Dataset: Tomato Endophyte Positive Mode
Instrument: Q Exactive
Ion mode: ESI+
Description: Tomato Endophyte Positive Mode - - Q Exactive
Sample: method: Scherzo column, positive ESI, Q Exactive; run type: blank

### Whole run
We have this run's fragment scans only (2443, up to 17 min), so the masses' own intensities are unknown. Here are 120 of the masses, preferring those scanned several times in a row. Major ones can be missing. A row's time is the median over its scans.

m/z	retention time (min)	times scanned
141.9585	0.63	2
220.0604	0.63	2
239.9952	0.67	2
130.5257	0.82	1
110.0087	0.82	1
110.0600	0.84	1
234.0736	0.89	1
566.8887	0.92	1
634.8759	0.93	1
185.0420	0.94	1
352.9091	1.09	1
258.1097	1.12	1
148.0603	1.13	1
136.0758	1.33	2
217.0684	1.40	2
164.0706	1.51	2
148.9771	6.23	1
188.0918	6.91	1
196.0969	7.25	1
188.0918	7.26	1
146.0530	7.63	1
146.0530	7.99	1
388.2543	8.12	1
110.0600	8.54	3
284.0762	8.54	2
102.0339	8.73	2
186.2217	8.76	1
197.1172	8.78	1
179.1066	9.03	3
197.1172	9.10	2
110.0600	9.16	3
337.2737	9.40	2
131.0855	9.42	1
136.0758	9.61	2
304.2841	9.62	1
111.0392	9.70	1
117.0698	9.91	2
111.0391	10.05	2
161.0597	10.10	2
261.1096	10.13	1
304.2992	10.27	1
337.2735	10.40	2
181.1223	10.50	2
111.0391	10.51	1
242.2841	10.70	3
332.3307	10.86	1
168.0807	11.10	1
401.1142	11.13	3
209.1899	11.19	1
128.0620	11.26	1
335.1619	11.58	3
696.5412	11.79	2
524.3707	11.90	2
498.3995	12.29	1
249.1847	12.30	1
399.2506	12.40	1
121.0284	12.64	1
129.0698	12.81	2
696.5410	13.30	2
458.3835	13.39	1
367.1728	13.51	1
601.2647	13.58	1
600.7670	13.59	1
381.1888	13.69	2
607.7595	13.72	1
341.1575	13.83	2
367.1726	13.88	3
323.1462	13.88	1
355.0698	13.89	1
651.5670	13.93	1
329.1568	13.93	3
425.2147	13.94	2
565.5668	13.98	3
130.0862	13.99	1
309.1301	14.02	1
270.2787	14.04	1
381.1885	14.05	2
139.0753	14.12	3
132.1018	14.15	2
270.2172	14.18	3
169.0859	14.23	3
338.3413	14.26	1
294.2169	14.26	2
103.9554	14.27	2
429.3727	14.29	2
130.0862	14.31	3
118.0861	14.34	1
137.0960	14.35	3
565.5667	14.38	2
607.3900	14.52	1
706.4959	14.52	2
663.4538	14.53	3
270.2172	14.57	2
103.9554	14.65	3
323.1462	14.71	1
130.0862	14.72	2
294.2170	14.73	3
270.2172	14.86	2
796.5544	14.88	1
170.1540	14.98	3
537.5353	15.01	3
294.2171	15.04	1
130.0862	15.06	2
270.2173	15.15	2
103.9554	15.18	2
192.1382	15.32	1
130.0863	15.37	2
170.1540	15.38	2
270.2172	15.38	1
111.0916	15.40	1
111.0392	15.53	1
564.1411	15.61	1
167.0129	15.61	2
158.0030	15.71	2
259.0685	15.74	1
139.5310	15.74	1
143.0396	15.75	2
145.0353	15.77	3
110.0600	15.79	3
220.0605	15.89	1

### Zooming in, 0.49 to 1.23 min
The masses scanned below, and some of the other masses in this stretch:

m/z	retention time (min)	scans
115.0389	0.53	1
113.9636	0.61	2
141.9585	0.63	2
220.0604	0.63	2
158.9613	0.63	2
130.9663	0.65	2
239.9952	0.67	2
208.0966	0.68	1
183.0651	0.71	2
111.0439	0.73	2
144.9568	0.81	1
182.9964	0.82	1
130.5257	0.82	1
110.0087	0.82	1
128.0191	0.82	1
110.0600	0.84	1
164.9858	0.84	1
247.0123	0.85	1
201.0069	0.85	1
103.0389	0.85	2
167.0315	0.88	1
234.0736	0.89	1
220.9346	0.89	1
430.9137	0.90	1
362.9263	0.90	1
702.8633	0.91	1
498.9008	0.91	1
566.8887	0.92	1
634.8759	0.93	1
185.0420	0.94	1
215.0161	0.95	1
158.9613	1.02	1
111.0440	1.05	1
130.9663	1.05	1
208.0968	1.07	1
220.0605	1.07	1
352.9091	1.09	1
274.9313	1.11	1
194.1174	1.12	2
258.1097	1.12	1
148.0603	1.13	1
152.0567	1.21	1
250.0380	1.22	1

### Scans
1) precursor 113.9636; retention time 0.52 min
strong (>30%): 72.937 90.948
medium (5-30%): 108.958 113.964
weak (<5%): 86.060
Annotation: Probably not a sample metabolite as such: iron adduct ion, FeC2H4NO+.

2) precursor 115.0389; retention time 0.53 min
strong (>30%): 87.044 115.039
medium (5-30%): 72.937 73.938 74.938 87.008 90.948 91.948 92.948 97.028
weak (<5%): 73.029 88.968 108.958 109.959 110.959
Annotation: Likely formula C5H6O3 ([M+H]+, ion C5H7O3+). A better scan would help confirm this.
Candidates for C5H6O3 [M+H]+, with the chance of each: 4-hydroxy-2,3-dihydropyran-6-one, O=C1C=C(O)CCO1: 8%; 2,3-dihydro-1,4-dioxepin-5-one, O=C1C=COCCO1: 4%; CC1=C(O)C(=O)CO1: 4%; none of these: 84%

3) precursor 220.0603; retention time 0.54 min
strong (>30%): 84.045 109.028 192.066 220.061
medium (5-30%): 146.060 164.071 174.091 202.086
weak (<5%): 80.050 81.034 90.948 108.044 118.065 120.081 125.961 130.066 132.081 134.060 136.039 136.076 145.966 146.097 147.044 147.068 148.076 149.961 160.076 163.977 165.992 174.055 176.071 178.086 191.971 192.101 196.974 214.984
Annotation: Composition C11H10NO4+; not identified further. Likely class: Carboxylic acids and derivatives.

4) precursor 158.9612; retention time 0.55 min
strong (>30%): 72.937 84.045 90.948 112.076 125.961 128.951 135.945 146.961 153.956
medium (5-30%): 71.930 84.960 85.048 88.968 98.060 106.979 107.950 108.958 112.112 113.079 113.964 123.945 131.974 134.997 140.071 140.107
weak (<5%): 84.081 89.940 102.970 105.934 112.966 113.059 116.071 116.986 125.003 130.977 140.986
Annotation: Reads as inorganic or metal-containing ion.

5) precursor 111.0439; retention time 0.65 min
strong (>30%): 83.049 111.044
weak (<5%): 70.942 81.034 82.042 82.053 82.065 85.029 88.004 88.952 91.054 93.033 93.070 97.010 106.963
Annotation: Likely formula C6H6O2 ([M+H]+, ion C6H7O2+).
Candidates for C6H6O2 [M+H]+, with the chance of each: Hydroquinone, Oc1ccc(O)cc1: 9%; Resorcinol, Oc1cccc(O)c1: 6%; Catechol, Oc1ccccc1O: 6%; 5-Methylfurfural, Cc1ccc(C=O)o1: 4%; none of these: 75%

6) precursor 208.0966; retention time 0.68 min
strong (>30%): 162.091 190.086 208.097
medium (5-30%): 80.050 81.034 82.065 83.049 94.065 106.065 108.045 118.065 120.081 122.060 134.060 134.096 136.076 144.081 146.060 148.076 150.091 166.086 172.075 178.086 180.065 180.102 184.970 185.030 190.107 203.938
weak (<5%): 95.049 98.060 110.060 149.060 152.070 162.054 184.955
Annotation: Composition C11H14NO3+; not identified further.

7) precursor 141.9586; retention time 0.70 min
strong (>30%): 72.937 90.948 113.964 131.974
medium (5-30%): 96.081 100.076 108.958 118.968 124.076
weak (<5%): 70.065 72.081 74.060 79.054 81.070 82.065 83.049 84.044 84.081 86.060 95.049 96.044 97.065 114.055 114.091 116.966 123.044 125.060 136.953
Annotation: Reads as inorganic or metal-containing ion.

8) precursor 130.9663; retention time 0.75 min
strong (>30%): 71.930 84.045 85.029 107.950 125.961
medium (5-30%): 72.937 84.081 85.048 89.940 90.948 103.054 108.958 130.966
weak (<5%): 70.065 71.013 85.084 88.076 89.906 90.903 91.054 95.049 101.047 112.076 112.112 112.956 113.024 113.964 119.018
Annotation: Probably not a sample metabolite as such: iron adduct ion, FeC2H5NO2+.

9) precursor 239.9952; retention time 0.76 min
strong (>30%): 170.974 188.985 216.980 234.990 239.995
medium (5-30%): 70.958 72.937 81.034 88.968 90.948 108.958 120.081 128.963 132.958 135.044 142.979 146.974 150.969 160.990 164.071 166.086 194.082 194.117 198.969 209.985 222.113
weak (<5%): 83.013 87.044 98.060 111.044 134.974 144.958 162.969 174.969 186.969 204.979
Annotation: Reads as inorganic or metal-containing ion.

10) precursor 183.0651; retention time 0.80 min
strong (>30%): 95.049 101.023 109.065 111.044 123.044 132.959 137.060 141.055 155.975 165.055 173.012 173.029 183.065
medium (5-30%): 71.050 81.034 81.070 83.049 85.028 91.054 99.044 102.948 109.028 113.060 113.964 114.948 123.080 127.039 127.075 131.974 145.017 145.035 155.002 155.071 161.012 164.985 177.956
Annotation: Composition C9H11O4+; not identified further.

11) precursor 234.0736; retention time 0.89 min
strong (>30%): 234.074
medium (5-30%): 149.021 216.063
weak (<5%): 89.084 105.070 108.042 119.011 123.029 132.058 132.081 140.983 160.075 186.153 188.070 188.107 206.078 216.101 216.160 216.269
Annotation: Likely formula C10H13NO4 ([M+Na]+, ion C10H13NNaO4+).

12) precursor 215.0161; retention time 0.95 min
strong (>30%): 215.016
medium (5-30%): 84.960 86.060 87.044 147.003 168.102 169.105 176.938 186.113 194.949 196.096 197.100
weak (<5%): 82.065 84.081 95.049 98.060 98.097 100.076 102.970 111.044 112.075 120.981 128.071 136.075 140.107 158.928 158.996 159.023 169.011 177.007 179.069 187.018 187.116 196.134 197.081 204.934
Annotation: Reads as inorganic or metal-containing ion. A better scan would help confirm this.

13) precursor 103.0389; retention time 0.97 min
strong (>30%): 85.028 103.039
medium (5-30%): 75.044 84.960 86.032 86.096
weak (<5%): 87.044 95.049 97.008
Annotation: Precursor loses H2O to 85.028. Small ions: 85.028 C4H5O2+, 75.044 C3H7O2+.

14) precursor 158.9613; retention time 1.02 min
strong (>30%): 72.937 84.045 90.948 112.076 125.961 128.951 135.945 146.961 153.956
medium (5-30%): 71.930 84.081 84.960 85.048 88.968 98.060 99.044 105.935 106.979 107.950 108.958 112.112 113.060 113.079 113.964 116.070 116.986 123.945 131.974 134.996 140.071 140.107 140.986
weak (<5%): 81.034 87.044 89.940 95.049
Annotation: Reads as salt cluster ion.

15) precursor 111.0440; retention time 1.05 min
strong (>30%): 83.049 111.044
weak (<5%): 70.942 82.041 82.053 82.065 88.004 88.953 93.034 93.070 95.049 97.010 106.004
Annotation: Likely formula C6H6O2 ([M+H]+, ion C6H7O2+).
Candidates for C6H6O2 [M+H]+, with the chance of each: Hydroquinone, Oc1ccc(O)cc1: 9%; Resorcinol, Oc1cccc(O)c1: 6%; Catechol, Oc1ccccc1O: 6%; 5-Methylfurfural, Cc1ccc(C=O)o1: 4%; none of these: 75%

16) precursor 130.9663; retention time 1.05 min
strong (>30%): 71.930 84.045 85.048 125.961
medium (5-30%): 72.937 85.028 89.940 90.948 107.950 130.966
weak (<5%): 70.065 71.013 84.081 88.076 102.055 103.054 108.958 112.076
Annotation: Probably not a sample metabolite as such: iron adduct ion, FeC2H5NO2+.

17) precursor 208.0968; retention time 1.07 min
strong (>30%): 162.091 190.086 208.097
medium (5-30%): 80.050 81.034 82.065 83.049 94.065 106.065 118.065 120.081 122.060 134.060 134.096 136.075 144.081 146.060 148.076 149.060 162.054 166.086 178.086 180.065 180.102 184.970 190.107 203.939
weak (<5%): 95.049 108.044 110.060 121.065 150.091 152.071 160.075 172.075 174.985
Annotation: Composition C11H14NO3+; not identified further.

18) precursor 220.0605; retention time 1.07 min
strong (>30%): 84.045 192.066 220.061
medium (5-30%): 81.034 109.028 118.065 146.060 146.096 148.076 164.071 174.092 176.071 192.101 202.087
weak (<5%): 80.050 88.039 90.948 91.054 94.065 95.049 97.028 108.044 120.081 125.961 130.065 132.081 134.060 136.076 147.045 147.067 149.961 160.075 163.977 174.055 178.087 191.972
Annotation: Composition C11H10NO4+; not identified further. Likely class: Carboxylic acids and derivatives.

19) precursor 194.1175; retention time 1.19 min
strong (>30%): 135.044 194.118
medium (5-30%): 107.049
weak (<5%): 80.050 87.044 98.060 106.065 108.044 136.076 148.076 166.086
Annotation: [M]+ of C11H16NO2; a weak lead is (4-carboxyphenyl)methyl-trimethylazanium, C[N+](C)(C)Cc1ccc(C(=O)O)cc1 or something close to it.
Candidates for C11H16NO2 [M]+, with the chance of each: (4-carboxyphenyl)methyl-trimethylazanium, C[N+](C)(C)Cc1ccc(C(=O)O)cc1: 33%; (3-carboxyphenyl)methyl-trimethylazanium, C[N+](C)(C)Cc1cccc(C(=O)O)c1: 6%; none of these: 61%

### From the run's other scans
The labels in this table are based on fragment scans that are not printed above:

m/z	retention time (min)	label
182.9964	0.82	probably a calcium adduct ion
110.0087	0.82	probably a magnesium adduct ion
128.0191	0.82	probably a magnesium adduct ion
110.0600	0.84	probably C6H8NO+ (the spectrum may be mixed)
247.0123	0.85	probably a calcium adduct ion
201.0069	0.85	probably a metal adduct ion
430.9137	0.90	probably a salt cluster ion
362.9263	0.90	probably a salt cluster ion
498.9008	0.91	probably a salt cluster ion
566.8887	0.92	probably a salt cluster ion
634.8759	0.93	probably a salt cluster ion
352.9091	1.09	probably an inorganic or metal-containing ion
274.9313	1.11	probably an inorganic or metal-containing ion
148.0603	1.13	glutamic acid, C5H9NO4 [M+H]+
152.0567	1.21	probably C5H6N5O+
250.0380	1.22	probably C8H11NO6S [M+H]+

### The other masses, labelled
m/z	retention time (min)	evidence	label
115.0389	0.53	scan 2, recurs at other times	probably C5H6O3 [M+H]+ (perhaps background, or a peak's tail)
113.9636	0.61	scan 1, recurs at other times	probably an iron adduct ion (perhaps background, or a peak's tail)
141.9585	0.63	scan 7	probably an inorganic or metal-containing ion
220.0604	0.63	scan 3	C11H10NO4+
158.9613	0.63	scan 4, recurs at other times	probably an inorganic or metal-containing ion (perhaps background, or a peak's tail)
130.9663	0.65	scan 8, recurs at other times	probably an iron adduct ion (perhaps background, or a peak's tail)
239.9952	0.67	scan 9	probably an inorganic or metal-containing ion
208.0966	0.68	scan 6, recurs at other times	C11H14NO3+ (perhaps background, or a peak's tail)
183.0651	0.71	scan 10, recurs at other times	C9H11O4+ (perhaps background, or a peak's tail)
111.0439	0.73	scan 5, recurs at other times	probably C6H6O2 [M+H]+ (perhaps background, or a peak's tail)
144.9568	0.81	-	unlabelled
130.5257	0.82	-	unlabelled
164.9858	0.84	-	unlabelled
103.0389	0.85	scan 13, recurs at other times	unlabelled (perhaps background, or a peak's tail)
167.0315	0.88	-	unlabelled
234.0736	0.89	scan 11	probably C10H13NO4 [M+Na]+
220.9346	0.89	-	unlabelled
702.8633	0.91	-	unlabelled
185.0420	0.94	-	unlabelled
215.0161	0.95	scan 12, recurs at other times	probably an inorganic or metal-containing ion (perhaps background, or a peak's tail)
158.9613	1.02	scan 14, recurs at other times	probably a salt cluster ion (perhaps background, or a peak's tail)
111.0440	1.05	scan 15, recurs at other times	probably C6H6O2 [M+H]+ (perhaps background, or a peak's tail)
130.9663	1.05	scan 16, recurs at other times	probably an iron adduct ion (perhaps background, or a peak's tail)
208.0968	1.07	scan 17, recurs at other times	C11H14NO3+ (perhaps background, or a peak's tail)
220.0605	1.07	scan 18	C11H10NO4+
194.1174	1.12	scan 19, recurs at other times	tentatively (4-carboxyphenyl)methyl-trimethylazanium or an isomer, C11H16NO2 [M]+, usually a lab contaminant (perhaps background, or a peak's tail)
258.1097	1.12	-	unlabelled